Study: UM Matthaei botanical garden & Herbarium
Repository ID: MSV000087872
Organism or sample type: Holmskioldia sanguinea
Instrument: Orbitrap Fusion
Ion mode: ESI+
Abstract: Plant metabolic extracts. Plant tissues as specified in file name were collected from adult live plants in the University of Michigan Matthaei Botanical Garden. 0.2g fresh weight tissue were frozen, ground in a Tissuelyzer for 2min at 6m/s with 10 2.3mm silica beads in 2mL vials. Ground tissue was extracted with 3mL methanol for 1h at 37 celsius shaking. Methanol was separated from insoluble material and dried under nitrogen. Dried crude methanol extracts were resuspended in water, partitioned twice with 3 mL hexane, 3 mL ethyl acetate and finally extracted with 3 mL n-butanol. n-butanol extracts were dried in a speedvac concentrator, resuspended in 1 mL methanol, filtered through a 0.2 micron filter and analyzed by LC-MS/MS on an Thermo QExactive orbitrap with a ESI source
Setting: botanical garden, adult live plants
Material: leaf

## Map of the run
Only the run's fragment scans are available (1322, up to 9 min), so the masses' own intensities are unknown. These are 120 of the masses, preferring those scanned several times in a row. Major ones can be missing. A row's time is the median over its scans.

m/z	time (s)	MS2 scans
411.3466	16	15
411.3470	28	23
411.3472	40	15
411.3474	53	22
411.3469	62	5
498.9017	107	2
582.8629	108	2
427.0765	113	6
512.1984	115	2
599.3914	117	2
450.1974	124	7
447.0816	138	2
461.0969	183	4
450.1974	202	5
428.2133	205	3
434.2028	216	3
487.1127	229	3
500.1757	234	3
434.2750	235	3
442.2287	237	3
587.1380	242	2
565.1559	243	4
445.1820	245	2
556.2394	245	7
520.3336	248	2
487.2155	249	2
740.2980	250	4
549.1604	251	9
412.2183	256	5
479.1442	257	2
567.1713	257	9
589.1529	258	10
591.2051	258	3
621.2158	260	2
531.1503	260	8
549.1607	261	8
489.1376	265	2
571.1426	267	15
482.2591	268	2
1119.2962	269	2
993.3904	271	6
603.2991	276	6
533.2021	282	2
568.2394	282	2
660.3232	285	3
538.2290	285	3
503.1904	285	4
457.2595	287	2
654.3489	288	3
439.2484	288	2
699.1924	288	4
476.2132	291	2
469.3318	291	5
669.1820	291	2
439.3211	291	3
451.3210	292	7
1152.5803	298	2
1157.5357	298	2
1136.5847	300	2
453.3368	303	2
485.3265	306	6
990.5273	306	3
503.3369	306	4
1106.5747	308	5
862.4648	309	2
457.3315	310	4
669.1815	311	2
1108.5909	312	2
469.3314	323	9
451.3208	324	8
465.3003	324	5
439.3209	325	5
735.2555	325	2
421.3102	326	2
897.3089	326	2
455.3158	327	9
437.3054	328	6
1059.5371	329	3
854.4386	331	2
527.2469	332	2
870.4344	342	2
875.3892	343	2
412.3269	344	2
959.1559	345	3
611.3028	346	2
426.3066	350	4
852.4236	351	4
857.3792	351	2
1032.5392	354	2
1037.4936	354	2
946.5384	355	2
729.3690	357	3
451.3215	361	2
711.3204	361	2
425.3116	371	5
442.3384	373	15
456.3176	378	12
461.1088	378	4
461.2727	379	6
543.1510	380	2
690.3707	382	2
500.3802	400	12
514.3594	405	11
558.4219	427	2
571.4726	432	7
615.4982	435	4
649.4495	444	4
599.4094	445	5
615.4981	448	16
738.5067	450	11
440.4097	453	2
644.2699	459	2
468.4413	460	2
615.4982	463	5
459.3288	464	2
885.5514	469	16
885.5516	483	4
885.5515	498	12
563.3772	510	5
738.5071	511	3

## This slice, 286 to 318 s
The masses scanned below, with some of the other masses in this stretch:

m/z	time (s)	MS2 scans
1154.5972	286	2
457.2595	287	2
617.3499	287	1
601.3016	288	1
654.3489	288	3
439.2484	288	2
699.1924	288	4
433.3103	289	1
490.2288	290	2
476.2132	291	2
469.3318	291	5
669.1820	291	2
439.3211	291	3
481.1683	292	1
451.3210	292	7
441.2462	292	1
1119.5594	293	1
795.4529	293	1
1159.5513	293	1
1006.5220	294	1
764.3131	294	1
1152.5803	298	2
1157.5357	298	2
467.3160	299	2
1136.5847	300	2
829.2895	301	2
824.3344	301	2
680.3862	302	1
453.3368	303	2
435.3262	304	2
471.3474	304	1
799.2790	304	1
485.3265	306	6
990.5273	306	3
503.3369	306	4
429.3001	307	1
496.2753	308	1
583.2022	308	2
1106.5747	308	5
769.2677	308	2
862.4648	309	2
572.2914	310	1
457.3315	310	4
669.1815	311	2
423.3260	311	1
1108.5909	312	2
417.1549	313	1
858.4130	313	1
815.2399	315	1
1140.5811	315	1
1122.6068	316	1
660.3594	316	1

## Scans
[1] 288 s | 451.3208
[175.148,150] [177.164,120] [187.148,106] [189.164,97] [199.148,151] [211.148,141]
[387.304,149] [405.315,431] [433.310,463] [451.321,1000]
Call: Formula C30H42O3, ion [M+H]+. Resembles Dysolenticin B (CC(C)=CC1C=C(C2CCC3(C)C4=CCC5C(C)(C)C(=O)CCC5(C)C4CCC23C)C(=O)O1) but not peak for peak; possibly an isomer.
Annotated peaks: 175.148 = C13H19+ | 177.164 = C13H21+ | 187.148 = C14H19+ | 189.164 = C14H21+ | 199.148 = C15H19+ | 211.148 = C16H19+ | 387.304 = C29H39+ (loss of CH2O2 + H2O) | 405.315 = C29H41O+ (loss of CH2O2) | 433.310 = C30H41O2+ (loss of H2O) | 451.321 = C30H43O3+ precursor

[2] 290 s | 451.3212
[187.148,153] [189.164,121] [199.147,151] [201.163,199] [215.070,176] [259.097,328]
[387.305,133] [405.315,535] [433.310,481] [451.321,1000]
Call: [M+H]+ of C30H42O3; best candidate, uncertain: Dysolenticin B, CC(C)=CC1C=C(C2CCC3(C)C4=CCC5C(C)(C)C(=O)CCC5(C)C4CCC23C)C(=O)O1. Estimated probability 0.68.
Annotated peaks: 187.148 = C14H19+ | 189.164 = C14H21+ | 201.163 = C15H21+ | 215.070 = C13H11O3+ | 387.305 = C29H39+ (loss of CH2O2 + H2O) | 405.315 = C29H41O+ (loss of CH2O2) | 433.310 = C30H41O2+ (loss of H2O) | 451.321 = C30H43O3+ precursor
Possible structures for C30H42O3 [M+H]+ (probability): Dysolenticin B, CC(C)=CC1C=C(C2CCC3(C)C4=CCC5C(C)(C)C(=O)CCC5(C)C4CCC23C)C(=O)O1 0.68 | something else 0.32

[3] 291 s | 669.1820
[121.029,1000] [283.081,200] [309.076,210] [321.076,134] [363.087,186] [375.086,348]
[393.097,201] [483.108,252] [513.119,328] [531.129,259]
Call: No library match. Ranked ion formulas (unconfirmed): C34H29N4O11+, score 0.15.

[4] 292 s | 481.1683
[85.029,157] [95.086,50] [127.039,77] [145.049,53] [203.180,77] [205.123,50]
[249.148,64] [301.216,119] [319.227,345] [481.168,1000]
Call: Likely formula C21H30O11 ([M+Na]+, ion C21H30NaO11+). A better scan would help confirm this. Estimated probability 0.85.
Annotated peaks: 85.029 = C4H5O2+ | 95.086 = C7H11+ | 127.039 = C6H7O3+ | 145.049 = C6H9O4+ | 203.180 = C15H23+ | 205.123 = C13H17O2+ | 249.148 = C15H21O3+ | 481.168 = C21H30NaO11+ precursor

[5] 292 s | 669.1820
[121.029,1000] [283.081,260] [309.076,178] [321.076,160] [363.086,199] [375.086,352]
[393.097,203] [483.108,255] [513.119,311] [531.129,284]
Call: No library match. Ranked ion formulas (unconfirmed): C31H34NaO15+, score 0.12.

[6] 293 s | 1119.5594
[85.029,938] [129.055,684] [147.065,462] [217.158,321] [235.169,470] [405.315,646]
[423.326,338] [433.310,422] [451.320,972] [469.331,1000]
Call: Tentatively CC1OC(OC2C(OC(=O)C34CCC(C)(C)CC3C3=CCC5C6(C)CC(O)C(OC7OC(CO)C(O)C(O)C7OC7OC(CO)C(O)C(O)C7O)C(C)(C=O)C6CCC5(C)C3(C)CC4)OC(CO)C(O)C2O)C(O)C(O)C1O or a related isomer (C54H86O24, [M+H]+). Estimated probability 0.51.
Annotated peaks: 85.029 = C4H5O2+ | 129.055 = C6H9O3+ | 147.065 = C6H11O4+ | 217.158 = C15H21O+ | 235.169 = C15H23O2+ | 405.315 = C29H41O+ | 423.326 = C29H43O2+ | 433.310 = C30H41O2+ | 451.320 = C30H43O3+ | 469.331 = C30H45O4+
Possible structures for C54H86O24 [M+H]+ (probability): CC1OC(OC2C(OC(=O)C34CCC(C)(C)CC3C3=CCC5C6(C)CC(O)C(OC7OC(CO)C(O)C(O)C7OC7OC(CO)C(O)C(O)C7O)C(C)(C=O)C6CCC5(C)C3(C)CC4)OC(CO)C(O)C2O)C(O)C(O)C1O 0.16 | something else 0.84

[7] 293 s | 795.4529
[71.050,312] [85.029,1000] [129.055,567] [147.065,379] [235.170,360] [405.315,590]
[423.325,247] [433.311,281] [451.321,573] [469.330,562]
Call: Likely formula C42H66O14 ([M+H]+, ion C42H67O14+). Estimated probability 0.90.
Annotated peaks: 71.050 = C4H7O+ | 85.029 = C4H5O2+ | 129.055 = C6H9O3+ | 147.065 = C6H11O4+ | 235.170 = C15H23O2+ | 405.315 = C29H41O+ | 433.311 = C30H41O2+ | 451.321 = C30H43O3+ | 469.330 = C30H45O4+

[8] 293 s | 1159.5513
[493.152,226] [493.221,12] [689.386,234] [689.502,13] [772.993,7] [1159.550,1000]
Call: Best ion formula, uncertain: C54H88NaO25+. Estimated probability 0.61.
Annotated peaks: 493.152 = C18H30NaO14+ | 689.386 = C36H58NaO11+ | 689.502 = C41H69O8+ | 1159.550 = C54H88NaO25+ precursor
Possible structures for C54H88O25 [M+Na]+ (probability): COC1CC(OC2CCC3(C)C(=CCC4C3CCC3(C)C4CC(O)C3C(C)OC3OC(C)C(O)C(O)C3OC3OC(COC4OC(CO)C(O)C(O)C4O)C(O)C(O)C3O)C2)OC(C)C1OC1OC(C)C(O)C(O)C1OC(C)=O 0.11 | CC1(C)CCC2(C(=O)OC3OC(COC4OC(CO)C(O)C(O)C4O)C(O)C(O)C3O)CCC3(C)C(=CCC4C5(C)CC(O)C(OC6OC(CO)C(O)C(OC7OC(CO)C(O)C(O)C7O)C6O)C(C)(CO)C5CCC43C)C2C1 0.04 | CC1OC(OC2C(OC3C(O)C(C(=O)O)OC(OC4CCC5(C)C(CCC6(C)C5CC=C5C7CC(C)(C)C(O)C(O)C7(CO)C(O)CC56C)C4(C)C)C3OC3OC(CO)C(O)C(O)C3O)OC(CO)C(O)C2O)C(O)C(O)C1O 0.04 | CC1(C)CCC2(C(=O)OC3OC(CO)C(O)C(O)C3O)CCC3(C)C(=CCC4C5(C)CC(O)C(OC6OC(CO)C(O)C(OC7OC(CO)C(O)C(OC8OC(CO)C(O)C(O)C8O)C7O)C6O)C(C)(CO)C5CCC43C)C2C1 0.04 | something else 0.77

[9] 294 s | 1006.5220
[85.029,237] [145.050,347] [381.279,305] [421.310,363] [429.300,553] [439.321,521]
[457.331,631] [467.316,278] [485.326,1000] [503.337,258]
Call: Likely formula C48H76O21 ([M+NH4]+, ion C48H80NO21+). Estimated probability 0.99.
Annotated peaks: 85.029 = C4H5O2+ | 145.050 = C6H9O4+ | 381.279 = C26H37O2+ | 421.310 = C29H41O2+ | 429.300 = C27H41O4+ | 439.321 = C29H43O3+ | 457.331 = C29H45O4+ | 467.316 = C30H43O4+ | 485.326 = C30H45O5+ | 503.337 = C30H47O6+
Possible structures for C48H76O21 [M+NH4]+ (probability): C=C(C(=O)O)C1CCC2(C)C(CC=C3C4CC(C)(C)CCC4(C(=O)OC4OC(COC5OC(CO)C(O)C(O)C5O)C(O)C(OC5OC(CO)C(O)C(O)C5O)C4O)C(O)CC32C)C1(C)CCCO 0.07 | CC1(C)CCC2(C(=O)OC3OC(CO)C(O)C(O)C3O)CCC3(C)C(=CCC4C5(C)CC(O)C(OC6OC(COC7OC(CO)C(O)C(O)C7O)C(O)C(O)C6O)C(C)(C(=O)O)C5CCC43C)C2C1 0.05 | CC1(C)CC2C3=CCC4C5(C)CCC(OC6OC(CO)C(O)C(O)C6O)C(C)(C(=O)O)C5CCC4(C)C3(C)CCC2(C(=O)OC2OC(COC3OC(CO)C(O)C(O)C3O)C(O)C(O)C2O)CC1O 0.03 | something else 0.85

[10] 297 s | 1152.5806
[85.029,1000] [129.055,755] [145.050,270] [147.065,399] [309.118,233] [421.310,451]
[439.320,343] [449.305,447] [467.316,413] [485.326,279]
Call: Tentatively CC1OC(OC2C(OC3C(OC4C(O)CC5(C)C(CCC6(C)C5CC=C5C7CC(C)(C)CCC7(C(=O)OC7OC(CO)C(O)C(O)C7O)CCC56C)C4(C)C(=O)O)OC(CO)C(O)C3O)OC(CO)C(O)C2O)C(O)C(O)C1O or a related isomer (C54H86O25, [M+NH4]+). Estimated probability 0.52.
Annotated peaks: 85.029 = C4H5O2+ | 129.055 = C6H9O3+ | 145.050 = C6H9O4+ | 147.065 = C6H11O4+ | 309.118 = C12H21O9+ | 421.310 = C29H41O2+ | 439.320 = C29H43O3+ | 449.305 = C30H41O3+ | 467.316 = C30H43O4+ | 485.326 = C30H45O5+

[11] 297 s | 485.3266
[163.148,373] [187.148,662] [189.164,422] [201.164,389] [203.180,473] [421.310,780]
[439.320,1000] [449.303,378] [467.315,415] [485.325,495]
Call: The ion is C30H45O5+. Estimated probability 1.00.
Annotated peaks: 163.148 = C12H19+ | 187.148 = C14H19+ | 189.164 = C14H21+ | 201.164 = C15H21+ | 203.180 = C15H23+ | 421.310 = C29H41O2+ (loss of CH2O2 + H2O) | 485.325 = C30H45O5+ precursor

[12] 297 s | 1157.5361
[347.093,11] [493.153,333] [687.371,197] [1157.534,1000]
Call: Comes out with scan 10, and together they fit one molecule, C54H86O25, as [M+NH4]+ there and [M+Na]+ here. So this ion is probably C54H86NaO25+.
Annotated peaks: 493.153 = C18H30NaO14+ | 687.371 = C36H56NaO11+ | 1157.534 = C54H86NaO25+ precursor
Possible structures for C54H86O25 [M+Na]+ (probability): CC1OC(OC2C(CO)OC(OCC3OC(OC(=O)C45CCC(C)(C)CC4C4=CCC6C7(C)CC(O)C(O)C(C)(C(=O)O)C7CCC6(C)C4(C)CC5)C(OC4OC(CO)C(O)C(O)C4O)C(O)C3O)C(O)C2O)C(O)C(O)C1O 0.20 | CC1(C)CCC2(C(=O)OC3OC(COC4OC(CO)C(O)C(O)C4O)C(O)C(O)C3O)CCC3(C)C(=CCC4C5(C)CCC(OC6OC(C(=O)O)C(O)C(O)C6OC6OC(CO)C(O)C(O)C6O)C(C)(CO)C5CCC43C)C2C1 0.09 | CC1OC(OC2C(OC3C(OC4C(O)CC5(C)C(CCC6(C)C5CC=C5C7CC(C)(C)CCC7(C(=O)OC7OC(CO)C(O)C(O)C7O)CCC56C)C4(C)C(=O)O)OC(CO)C(O)C3O)OC(CO)C(O)C2O)C(O)C(O)C1O 0.07 | CC1(C(=O)OC2OC(COC3OC(CO)C(O)C(O)C3O)C(O)C(O)C2O)CCC2(C)CCC3(C)C(=CCC4C5(C)CCC(OC6OC(C(=O)O)C(O)C(O)C6OC6OC(CO)C(O)C(O)C6O)C(C)(CO)C5CCC43C)C2C1 0.05 | CC1(C)CCC2(C(=O)O)CCC3(C)C(=CCC4C5(C)CCC(OC6OC(CO)C(OC7OC(CO)C(O)C(O)C7O)C(O)C6OC6OC(CO)C(O)C(O)C6OC6OC(CO)C(O)C(O)C6O)C(C)(C(=O)O)C5CCC43C)C2C1 0.04 | something else 0.55

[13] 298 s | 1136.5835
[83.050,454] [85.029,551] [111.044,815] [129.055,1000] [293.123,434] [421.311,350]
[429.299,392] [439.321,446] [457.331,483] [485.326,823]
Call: Best ion formula, uncertain: C54H90NO24+. Estimated probability 0.58.
Annotated peaks: 83.050 = C5H7O+ | 85.029 = C4H5O2+ | 111.044 = C6H7O2+ | 129.055 = C6H9O3+ | 293.123 = C12H21O8+ | 421.311 = C29H41O2+ | 439.321 = C29H43O3+ | 457.331 = C29H45O4+ | 485.326 = C30H45O5+

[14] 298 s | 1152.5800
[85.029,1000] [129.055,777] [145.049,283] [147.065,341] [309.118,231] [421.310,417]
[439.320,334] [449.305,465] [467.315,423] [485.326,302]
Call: Tentatively CC1OC(OC2C(OC3C(OC4C(O)CC5(C)C(CCC6(C)C5CC=C5C7CC(C)(C)CCC7(C(=O)OC7OC(CO)C(O)C(O)C7O)CCC56C)C4(C)C(=O)O)OC(CO)C(O)C3O)OC(CO)C(O)C2O)C(O)C(O)C1O or a related isomer (C54H86O25, [M+NH4]+). Estimated probability 0.52.
Annotated peaks: 85.029 = C4H5O2+ | 129.055 = C6H9O3+ | 145.049 = C6H9O4+ | 147.065 = C6H11O4+ | 309.118 = C12H21O9+ | 421.310 = C29H41O2+ | 439.320 = C29H43O3+ | 449.305 = C30H41O3+ | 467.315 = C30H43O4+ | 485.326 = C30H45O5+

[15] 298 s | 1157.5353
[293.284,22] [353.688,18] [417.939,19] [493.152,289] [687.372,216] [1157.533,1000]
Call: Comes out with scan 10, and together they fit one molecule, C54H86O25, as [M+NH4]+ there and [M+Na]+ here. Tentatively CC1OC(OC2C(OC3C(OC4C(O)CC5(C)C(CCC6(C)C5CC=C5C7CC(C)(C)CCC7(C(=O)OC7OC(CO)C(O)C(O)C7O)CCC56C)C4(C)C(=O)O)OC(CO)C(O)C3O)OC(CO)C(O)C2O)C(O)C(O)C1O or a related isomer (C54H86O25, [M+Na]+). Estimated probability 0.51. Likely class: Prenol lipids.
Annotated peaks: 293.284 = C20H37O+ | 493.152 = C18H30NaO14+ | 687.372 = C36H56NaO11+ | 1157.533 = C54H86NaO25+ precursor
Possible structures for C54H86O25 [M+Na]+ (probability): CC1OC(OC2C(OC3C(OC4C(O)CC5(C)C(CCC6(C)C5CC=C5C7CC(C)(C)CCC7(C(=O)OC7OC(CO)C(O)C(O)C7O)CCC56C)C4(C)C(=O)O)OC(CO)C(O)C3O)OC(CO)C(O)C2O)C(O)C(O)C1O 0.14 | Glanduloside A, CC1(C)CCC2(C(=O)OC3OC(COC4OC(CO)C(O)C(O)C4O)C(O)C(OC4OC(CO)C(O)C(O)C4O)C3O)CCC3(C)C(=CCC4C5(C)CCC(O)C(C)(C(=O)OC6OC(CO)C(O)C(O)C6O)C5CCC43C)C2C1 0.06 | CC1OC(OC2C(CO)OC(OCC3OC(OC(=O)C45CCC(C)(C)CC4C4=CCC6C7(C)CC(O)C(O)C(C)(C(=O)O)C7CCC6(C)C4(C)CC5)C(OC4OC(CO)C(O)C(O)C4O)C(O)C3O)C(O)C2O)C(O)C(O)C1O 0.06 | vaccaroid A, CC1(C)CCC2(C(=O)OC3OC(COC4OC(CO)C(O)C(O)C4OC4OC(CO)C(O)C(O)C4O)C(O)C(OC4OC(CO)C(O)C(O)C4O)C3O)CCC3(C)C(=CCC4C5(C)CCC(O)C(C)(C(=O)O)C5CCC43C)C2C1 0.05 | CC1OC(OC2C(O)C(CO)OC(OC3C(OC4C(O)CC5(C)C(CCC6(C)C5CC=C5C7CC(C)(C)CCC7(C(=O)O)CCC56C)C4(C)C(=O)O)OC(CO)C(O)C3O)C2OC2OC(CO)C(O)C(O)C2O)C(O)C(O)C1O 0.04 | something else 0.65

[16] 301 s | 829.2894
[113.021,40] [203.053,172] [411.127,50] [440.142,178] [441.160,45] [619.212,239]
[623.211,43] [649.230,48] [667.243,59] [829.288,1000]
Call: Likely formula C39H50O18 ([M+Na]+, ion C39H50NaO18+). Estimated probability 0.93.
Annotated peaks: 113.021 = C3H6NaO3+ | 203.053 = C6H12NaO6+ | 411.127 = C17H24NaO10+ | 440.142 = C31H20O3+• | 623.211 = C31H36NaO12+ | 829.288 = C39H50NaO18+ precursor
Possible structures for C39H50O18 [M+Na]+ (probability): COc1cc(C(OC2OC(CO)C(O)C(O)C2O)C(CO)Oc2c(OC)cc(C3OCC4C(c5cc(OC)c(O)c(OC)c5)OCC34)cc2OC)cc(OC)c1O (in silico) 0.12 | something else 0.88

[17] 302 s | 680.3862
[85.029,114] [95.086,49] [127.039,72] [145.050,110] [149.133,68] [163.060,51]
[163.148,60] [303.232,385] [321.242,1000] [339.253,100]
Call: Likely formula C32H54O14 ([M+NH4]+, ion C32H58NO14+). Estimated probability 0.99.
Annotated peaks: 85.029 = C4H5O2+ | 95.086 = C7H11+ | 127.039 = C6H7O3+ | 145.050 = C6H9O4+ | 149.133 = C11H17+ | 163.060 = C6H11O5+ | 163.148 = C12H19+ | 303.232 = C20H31O2+ | 321.242 = C20H33O3+ | 339.253 = C20H35O4+

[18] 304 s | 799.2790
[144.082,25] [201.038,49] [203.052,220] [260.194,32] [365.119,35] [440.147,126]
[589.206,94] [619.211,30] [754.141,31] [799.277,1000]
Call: Best ion formula, uncertain: C38H48NaO17+. A better scan would help confirm this. Estimated probability 0.69.
Annotated peaks: 201.038 = C6H10NaO6+ | 203.052 = C6H12NaO6+ | 365.119 = C25H17O3+ | 589.206 = C31H34NaO10+ | 799.277 = C38H48NaO17+ precursor

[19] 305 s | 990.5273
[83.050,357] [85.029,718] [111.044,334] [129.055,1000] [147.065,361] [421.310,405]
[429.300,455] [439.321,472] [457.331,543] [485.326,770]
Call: Likely formula C48H76O20 ([M+NH4]+, ion C48H80NO20+). Estimated probability 0.97.
Annotated peaks: 83.050 = C5H7O+ | 85.029 = C4H5O2+ | 111.044 = C6H7O2+ | 129.055 = C6H9O3+ | 147.065 = C6H11O4+ | 421.310 = C29H41O2+ | 429.300 = C27H41O4+ | 439.321 = C29H43O3+ | 457.331 = C29H45O4+ | 485.326 = C30H45O5+

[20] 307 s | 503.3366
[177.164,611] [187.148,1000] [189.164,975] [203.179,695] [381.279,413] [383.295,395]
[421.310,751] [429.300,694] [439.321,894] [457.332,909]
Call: The ion is C30H47O6+. Estimated probability 1.00.
Annotated peaks: 177.164 = C13H21+ | 187.148 = C14H19+ | 189.164 = C14H21+ | 203.179 = C15H23+ | 381.279 = C26H37O2+ (loss of C4H10O4) | 383.295 = C26H39O2+ (loss of C4H8O4) | 421.310 = C29H41O2+ | 429.300 = C27H41O4+ (loss of C3H6O2) | 439.321 = C29H43O3+ (loss of CH2O2 + H2O) | 457.332 = C29H45O4+ (loss of CH2O2)

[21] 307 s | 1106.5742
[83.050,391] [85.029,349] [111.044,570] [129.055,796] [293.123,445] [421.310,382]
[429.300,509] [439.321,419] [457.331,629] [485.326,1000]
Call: Likely formula C53H84O23 ([M+NH4]+, ion C53H88NO23+). Estimated probability 0.99.
Annotated peaks: 83.050 = C5H7O+ | 85.029 = C4H5O2+ | 111.044 = C6H7O2+ | 129.055 = C6H9O3+ | 293.123 = C12H21O8+ | 421.310 = C29H41O2+ | 429.300 = C27H41O4+ | 439.321 = C29H43O3+ | 457.331 = C29H45O4+ | 485.326 = C30H45O5+

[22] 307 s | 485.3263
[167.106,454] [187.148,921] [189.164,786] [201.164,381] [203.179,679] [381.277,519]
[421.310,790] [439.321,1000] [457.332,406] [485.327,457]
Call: The ion is C30H45O5+. Estimated probability 1.00. Likely class: Prenol lipids.
Annotated peaks: 167.106 = C10H15O2+ | 187.148 = C14H19+ | 189.164 = C14H21+ | 201.164 = C15H21+ | 203.179 = C15H23+ | 421.310 = C29H41O2+ (loss of CH2O2 + H2O) | 439.321 = C29H43O3+ (loss of CH2O2) | 457.332 = C29H45O4+ (loss of CO) | 485.327 = C30H45O5+ precursor

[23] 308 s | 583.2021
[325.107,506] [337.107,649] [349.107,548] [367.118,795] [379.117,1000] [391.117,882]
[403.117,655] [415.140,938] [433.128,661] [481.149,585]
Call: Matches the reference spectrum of 1-[2,4,6-Trihydroxy-3,5-bis(beta-D-glucopyranosyl)phenyl]-3-phenyl-1-propanone. Formula C27H34O14, ion [M+H]+, structure O=C(CCc1ccccc1)c1c(O)c(C2OC(CO)C(O)C(O)C2O)c(O)c(C2OC(CO)C(O)C(O)C2O)c1O.
Annotated peaks: 325.107 = C19H17O5+ | 415.140 = C22H23O8+ (loss of C5H12O6) | 433.128 = C25H21O7+ | 481.149 = C26H25O9+

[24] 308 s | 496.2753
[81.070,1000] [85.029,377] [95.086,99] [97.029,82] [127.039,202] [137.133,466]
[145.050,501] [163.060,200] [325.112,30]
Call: Tentatively Jasminoside N, CC(C)=CCCC(C)=CCOC1OC(COC2OC(CO)C(O)C(O)C2O)C(O)C(O)C1O or a related isomer (C22H38O11, [M+NH4]+). Estimated probability 0.51. Likely class: Prenol lipids.
Annotated peaks: 81.070 = C6H9+ | 85.029 = C4H5O2+ | 95.086 = C7H11+ | 97.029 = C5H5O2+ | 127.039 = C6H7O3+ | 137.133 = C10H17+ | 145.050 = C6H9O4+ | 163.060 = C6H11O5+
Possible structures for C22H38O11 [M+NH4]+ (probability): Jasminoside N, CC(C)=CCCC(C)=CCOC1OC(COC2OC(CO)C(O)C(O)C2O)C(O)C(O)C1O 0.12 | C=CC(C)(CCC=C(C)C)OC1OC(CO)C(OC2OC(CO)C(O)C(O)C2O)C(O)C1O 0.09 | CC(C)=CCCC(C)=CCOC1OC(CO)C(OC2OC(CO)C(O)C(O)C2O)C(O)C1O 0.06 | C=CC(C)(CCC=C(C)C)OC1OC(COC2OC(CO)C(O)C(O)C2O)C(O)C(O)C1O (in silico) 0.03 | something else 0.70

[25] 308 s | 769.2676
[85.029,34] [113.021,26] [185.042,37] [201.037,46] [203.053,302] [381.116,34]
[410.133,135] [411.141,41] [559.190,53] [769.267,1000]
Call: Likely formula C37H46O16 ([M+Na]+, ion C37H46NaO16+). Estimated probability 0.93.
Annotated peaks: 85.029 = C4H5O2+ | 113.021 = C3H6NaO3+ | 185.042 = C6H10NaO5+ | 201.037 = C6H10NaO6+ | 203.053 = C6H12NaO6+ | 381.116 = C16H22NaO9+ | 410.133 = C21H23NaO7+• | 769.267 = C37H46NaO16+ precursor

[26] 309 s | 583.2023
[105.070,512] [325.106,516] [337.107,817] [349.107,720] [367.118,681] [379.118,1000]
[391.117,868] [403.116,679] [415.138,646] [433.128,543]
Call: [M+H]+ of C27H34O14, probably O=C(CCc1ccccc1)c1c(O)c(C2OC(CO)C(O)C(O)C2O)c(O)c(C2OC(CO)C(O)C(O)C2O)c1O.

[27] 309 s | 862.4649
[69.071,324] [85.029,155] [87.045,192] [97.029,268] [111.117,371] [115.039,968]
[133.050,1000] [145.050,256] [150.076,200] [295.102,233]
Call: Best ion formula, uncertain: C38H72NO20+. Estimated probability 0.54.
Annotated peaks: 69.071 = C5H9+ | 85.029 = C4H5O2+ | 87.045 = C4H7O2+ | 97.029 = C5H5O2+ | 111.117 = C8H15+ | 115.039 = C5H7O3+ | 133.050 = C5H9O4+ | 145.050 = C6H9O4+ | 150.076 = C5H12NO4+ | 295.102 = C11H19O9+

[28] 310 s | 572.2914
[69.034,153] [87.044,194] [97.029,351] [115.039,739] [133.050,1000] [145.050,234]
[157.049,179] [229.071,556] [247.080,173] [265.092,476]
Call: Likely formula C24H42O14 ([M+NH4]+, ion C24H46NO14+). Estimated probability 0.97.
Annotated peaks: 69.034 = C4H5O+ | 87.044 = C4H7O2+ | 97.029 = C5H5O2+ | 115.039 = C5H7O3+ | 133.050 = C5H9O4+ | 145.050 = C6H9O4+ | 157.049 = C7H9O4+ | 229.071 = C10H13O6+ | 265.092 = C10H17O8+

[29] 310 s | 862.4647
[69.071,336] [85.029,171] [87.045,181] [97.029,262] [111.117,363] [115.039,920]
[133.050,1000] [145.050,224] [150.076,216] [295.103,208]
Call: Best ion formula, uncertain: C38H72NO20+. Estimated probability 0.54.
Annotated peaks: 69.071 = C5H9+ | 85.029 = C4H5O2+ | 87.045 = C4H7O2+ | 97.029 = C5H5O2+ | 111.117 = C8H15+ | 115.039 = C5H7O3+ | 133.050 = C5H9O4+ | 145.050 = C6H9O4+ | 150.076 = C5H12NO4+ | 295.103 = C11H19O9+

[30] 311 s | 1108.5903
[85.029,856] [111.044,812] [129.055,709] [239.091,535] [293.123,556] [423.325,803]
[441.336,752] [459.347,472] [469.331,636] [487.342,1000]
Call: Likely formula C53H86O23 ([M+NH4]+, ion C53H90NO23+). Estimated probability 0.98.
Annotated peaks: 85.029 = C4H5O2+ | 111.044 = C6H7O2+ | 129.055 = C6H9O3+ | 239.091 = C12H15O5+ | 293.123 = C12H21O8+ | 423.325 = C29H43O2+ | 441.336 = C29H45O3+ | 459.347 = C29H47O4+ | 469.331 = C30H45O4+ | 487.342 = C30H47O5+
Possible structures for C53H86O23 [M+NH4]+ (probability): CC1OC(OC(=O)C23CCC(C)(C)CC2C2=CCC4C5(C)CC(O)C(OC6OC(CO)C(O)C(O)C6O)C(C)(CO)C5CCC4(C)C2(C)CC3O)C(OC2OC(C)C(OC3OCC(O)C(O)C3O)C(O)C2O)C(O)C1O 0.21 | CC1OC(OC2C(OC(=O)C34CCC(C)(C)CC3C3=CCC5C6(C)CC(O)C(OC7OC(CO)C(O)C(O)C7O)C(C)(CO)C6CCC5(C)C3(C)CC4)OC(CO)C(O)C2O)C(O)C(O)C1OC1OCC(O)C(O)C1O 0.08 | CC1OC(OC(=O)C23CCC(C)(C)CC2C2=CCC4C5(C)CC(O)C(OC6OC(CO)C(O)C(O)C6O)C(C)(CO)C5C(O)CC4(C)C2(C)CC3)C(OC2OC(C)C(OC3OCC(O)C(O)C3O)C(O)C2O)C(O)C1O 0.04 | something else 0.67

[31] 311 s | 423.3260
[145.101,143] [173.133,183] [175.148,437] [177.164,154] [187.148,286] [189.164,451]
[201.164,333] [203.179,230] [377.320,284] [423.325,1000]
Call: The ion is C29H43O2+. May be an in-source fragment. Estimated probability 1.00.
Annotated peaks: 145.101 = C11H13+ | 173.133 = C13H17+ | 175.148 = C13H19+ | 177.164 = C13H21+ | 187.148 = C14H19+ | 189.164 = C14H21+ | 201.164 = C15H21+ | 203.179 = C15H23+ | 423.325 = C29H43O2+ precursor

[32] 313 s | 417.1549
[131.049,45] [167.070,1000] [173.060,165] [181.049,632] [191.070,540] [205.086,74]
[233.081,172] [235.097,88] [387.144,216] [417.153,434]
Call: The ion is C22H25O8+. Estimated probability 1.00.
Annotated peaks: 131.049 = C9H7O+ | 167.070 = C9H11O3+ | 173.060 = C11H9O2+ | 181.049 = C9H9O4+ | 191.070 = C11H11O3+ | 205.086 = C12H13O3+ | 233.081 = C13H13O4+ (loss of C9H12O4) | 235.097 = C13H15O4+ (loss of C9H10O4) | 387.144 = C21H23O7+ (loss of CH2O) | 417.153 = C22H25O8+ precursor

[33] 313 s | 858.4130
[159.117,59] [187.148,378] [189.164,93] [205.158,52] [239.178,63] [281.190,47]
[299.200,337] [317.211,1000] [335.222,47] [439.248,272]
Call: Best ion formula, uncertain: C41H64NO18+. Estimated probability 0.61.
Annotated peaks: 159.117 = C12H15+ | 187.148 = C14H19+ | 189.164 = C14H21+ | 205.158 = C14H21O+ | 281.190 = C20H25O+ | 299.200 = C20H27O2+ | 317.211 = C20H29O3+ | 335.222 = C20H31O4+ | 439.248 = C27H35O5+

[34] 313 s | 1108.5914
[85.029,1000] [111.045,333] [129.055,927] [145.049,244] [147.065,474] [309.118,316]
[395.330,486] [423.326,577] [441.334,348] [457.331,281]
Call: Tentatively CC1OC(OC2C(CO)OC(OCC3OC(OC(=O)C45CCC(C)(C)CC4C4=CCC6C7(C)CC(O)C(OC8OCC(O)C(O)C8O)C(C)(CO)C7CCC6(C)C4(C)CC5)C(O)C(O)C3O)C(O)C2O)C(O)C(O)C1O or a related isomer (C53H86O23, [M+NH4]+). Estimated probability 0.51.
Annotated peaks: 85.029 = C4H5O2+ | 111.045 = C6H7O2+ | 129.055 = C6H9O3+ | 145.049 = C6H9O4+ | 147.065 = C6H11O4+ | 309.118 = C12H21O9+ | 423.326 = C29H43O2+ | 457.331 = C29H45O4+

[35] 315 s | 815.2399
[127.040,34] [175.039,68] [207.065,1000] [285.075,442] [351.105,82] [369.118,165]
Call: Tentatively Spinosin 6'''-(E)-sinapoyl ester, COc1cc(C=CC(=O)OCC2OC(OC3C(c4c(OC)cc5oc(-c6ccc(O)cc6)cc(=O)c5c4O)OC(CO)C(O)C3O)C(O)C(O)C2O)cc(OC)c1O or a related isomer (C39H42O19, [M+H]+). Estimated probability 0.50.
Annotated peaks: 175.039 = C10H7O3+ | 207.065 = C11H11O4+ | 285.075 = C16H13O5+ | 369.118 = C17H21O9+
Possible structures for C39H42O19 [M+H]+ (probability): Spinosin 6'''-(E)-sinapoyl ester, COc1cc(C=CC(=O)OCC2OC(OC3C(c4c(OC)cc5oc(-c6ccc(O)cc6)cc(=O)c5c4O)OC(CO)C(O)C3O)C(O)C(O)C2O)cc(OC)c1O 0.34 | something else 0.66

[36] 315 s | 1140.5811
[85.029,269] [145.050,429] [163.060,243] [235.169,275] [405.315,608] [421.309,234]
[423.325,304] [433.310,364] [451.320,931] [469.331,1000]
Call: Likely formula C53H86O25 ([M+NH4]+, ion C53H90NO25+). Estimated probability 0.83.
Annotated peaks: 85.029 = C4H5O2+ | 145.050 = C6H9O4+ | 163.060 = C6H11O5+ | 235.169 = C15H23O2+ | 405.315 = C29H41O+ | 423.325 = C29H43O2+ | 433.310 = C30H41O2+ | 451.320 = C30H43O3+ | 469.331 = C30H45O4+
Possible structures for C53H86O25 [M+NH4]+ (probability): CC1(C)CCC2(C(=O)OC3OC(CO)C(O)C(O)C3O)CCC3(C)C(=CCC4C5(C)CC(O)C(OC6OC(COC7OC(CO)C(O)C(O)C7O)C(O)C(O)C6OC6OCC(O)C(O)C6O)C(C)(CO)C5C(O)CC43C)C2C1 0.38 | something else 0.62

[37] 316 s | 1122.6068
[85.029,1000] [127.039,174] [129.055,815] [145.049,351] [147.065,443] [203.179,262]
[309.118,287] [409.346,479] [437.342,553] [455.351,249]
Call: Tentatively CC1OC(OC2C(CO)OC(OC3CCC4(C)C(CCC5(C)C4CC=C4C6CC(C)(C)CCC6(C(=O)OC6OC(COC7OC(CO)C(O)C(O)C7O)C(O)C(O)C6O)CCC45C)C3(C)CO)C(O)C2O)C(O)C(O)C1O or a related isomer (C54H88O23, [M+NH4]+). Estimated probability 0.51.
Annotated peaks: 85.029 = C4H5O2+ | 127.039 = C6H7O3+ | 129.055 = C6H9O3+ | 145.049 = C6H9O4+ | 147.065 = C6H11O4+ | 203.179 = C15H23+ | 309.118 = C12H21O9+ | 409.346 = C29H45O+ | 437.342 = C30H45O2+ | 455.351 = C30H47O3+

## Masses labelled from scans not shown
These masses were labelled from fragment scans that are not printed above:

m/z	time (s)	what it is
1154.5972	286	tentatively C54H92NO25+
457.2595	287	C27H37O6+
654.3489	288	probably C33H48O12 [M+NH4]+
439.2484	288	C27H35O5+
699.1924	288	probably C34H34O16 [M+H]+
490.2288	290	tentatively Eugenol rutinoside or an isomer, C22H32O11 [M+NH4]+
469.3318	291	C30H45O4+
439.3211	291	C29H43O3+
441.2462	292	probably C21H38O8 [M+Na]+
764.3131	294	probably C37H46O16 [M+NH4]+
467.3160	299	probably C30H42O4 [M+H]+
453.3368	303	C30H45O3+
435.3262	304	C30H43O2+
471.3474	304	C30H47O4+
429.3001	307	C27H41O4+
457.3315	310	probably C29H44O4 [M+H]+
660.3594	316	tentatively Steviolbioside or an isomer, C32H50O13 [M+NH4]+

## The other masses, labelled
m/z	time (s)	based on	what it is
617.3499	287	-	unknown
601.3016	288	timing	probably [M+H-2H2O]+ of the molecule that gives 654.3489 (C33H48O12)
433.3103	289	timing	probably [M+H-H2O]+ of the molecule that gives 451.3210 (tentatively Dysolenticin B or an isomer)
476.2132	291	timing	probably [M+NH4]+ of the molecule that gives 481.1683 (C21H30O11)
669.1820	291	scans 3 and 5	unknown
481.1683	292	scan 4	probably C21H30O11 [M+Na]+
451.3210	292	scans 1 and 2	tentatively Dysolenticin B or an isomer, C30H42O3 [M+H]+
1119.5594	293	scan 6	tentatively CC1OC(OC2C(OC(=O)C34CCC(C)(C)CC3C3=CCC5C6(C)CC(O)C(OC7OC(CO)C(O)C(O)C7OC7OC(CO)C(O)C(O)C7O)C(C)(C=O)C6CCC5(C)C3(C)CC4)OC(CO)C(O)C2O)C(O)C(O)C1O or an isomer, C54H86O24 [M+H]+
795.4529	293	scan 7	probably C42H66O14 [M+H]+
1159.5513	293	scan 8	tentatively C54H88NaO25+
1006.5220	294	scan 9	probably C48H76O21 [M+NH4]+
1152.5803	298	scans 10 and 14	tentatively CC1OC(OC2C(OC3C(OC4C(O)CC5(C)C(CCC6(C)C5CC=C5C7CC(C)(C)CCC7(C(=O)OC7OC(CO)C(O)C(O)C7O)CCC56C)C4(C)C(=O)O)OC(CO)C(O)C3O)OC(CO)C(O)C2O)C(O)C(O)C1O or an isomer, C54H86O25 [M+NH4]+
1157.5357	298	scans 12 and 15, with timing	probably [M+Na]+ of the molecule that gives 1152.5803 (C54H86O25)
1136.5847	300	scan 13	tentatively C54H90NO24+
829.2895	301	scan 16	probably C39H50O18 [M+Na]+
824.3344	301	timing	probably [M+NH4]+ of the molecule that gives 829.2895 (C39H50O18)
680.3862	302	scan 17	probably C32H54O14 [M+NH4]+
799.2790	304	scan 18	tentatively C38H48NaO17+
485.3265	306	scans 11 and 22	C30H45O5+
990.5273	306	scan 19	probably C48H76O20 [M+NH4]+
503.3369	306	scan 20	C30H47O6+
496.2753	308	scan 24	tentatively Jasminoside N or an isomer, C22H38O11 [M+NH4]+
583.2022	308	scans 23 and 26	putatively 1-[2,4,6-Trihydroxy-3,5-bis(beta-D-glucopyranosyl)phenyl]-3-phenyl-1-propanone, C27H34O14 [M+H]+
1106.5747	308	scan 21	probably C53H84O23 [M+NH4]+
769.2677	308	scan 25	probably C37H46O16 [M+Na]+
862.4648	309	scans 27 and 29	tentatively C38H72NO20+
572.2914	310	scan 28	probably C24H42O14 [M+NH4]+
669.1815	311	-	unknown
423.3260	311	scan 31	C29H43O2+
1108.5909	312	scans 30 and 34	tentatively CC1OC(OC2C(CO)OC(OCC3OC(OC(=O)C45CCC(C)(C)CC4C4=CCC6C7(C)CC(O)C(OC8OCC(O)C(O)C8O)C(C)(CO)C7CCC6(C)C4(C)CC5)C(O)C(O)C3O)C(O)C2O)C(O)C(O)C1O or an isomer, C53H86O23 [M+NH4]+
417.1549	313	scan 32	C22H25O8+
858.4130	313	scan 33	tentatively C41H64NO18+
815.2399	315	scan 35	tentatively Spinosin 6'''-(E)-sinapoyl ester or an isomer, C39H42O19 [M+H]+
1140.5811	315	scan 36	probably C53H86O25 [M+NH4]+
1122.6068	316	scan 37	tentatively CC1OC(OC2C(CO)OC(OC3CCC4(C)C(CCC5(C)C4CC=C4C6CC(C)(C)CCC6(C(=O)OC6OC(COC7OC(CO)C(O)C(O)C7O)C(O)C(O)C6O)CCC45C)C3(C)CO)C(O)C2O)C(O)C(O)C1O or an isomer, C54H88O23 [M+NH4]+

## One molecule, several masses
- At 288 s, 2 masses probably come from one molecule, C33H48O12: 654.3489 [M+NH4]+ and 601.3016 [M+H-2H2O]+.
- At 292 s, 2 masses probably come from one molecule, C21H30O11: 481.1683 [M+Na]+ and 476.2132 [M+NH4]+.
- At 292 s, 2 masses probably come from one molecule, tentatively Dysolenticin B or an isomer (C30H42O3): 451.3210 [M+H]+ and 433.3103 [M+H-H2O]+.
- At 298 s, 2 masses probably come from one molecule, tentatively CC1OC(OC2C(OC3C(OC4C(O)CC5(C)C(CCC6(C)C5CC=C5C7CC(C)(C)CCC7(C(=O)OC7OC(CO)C(O)C(O)C7O)CCC56C)C4(C)C(=O)O)OC(CO)C(O)C3O)OC(CO)C(O)C2O)C(O)C(O)C1O or an isomer (C54H86O25): 1152.5803 [M+NH4]+ and 1157.5357 [M+Na]+.
- At 301 s, 2 masses probably come from one molecule, C39H50O18: 829.2895 [M+Na]+ and 824.3344 [M+NH4]+.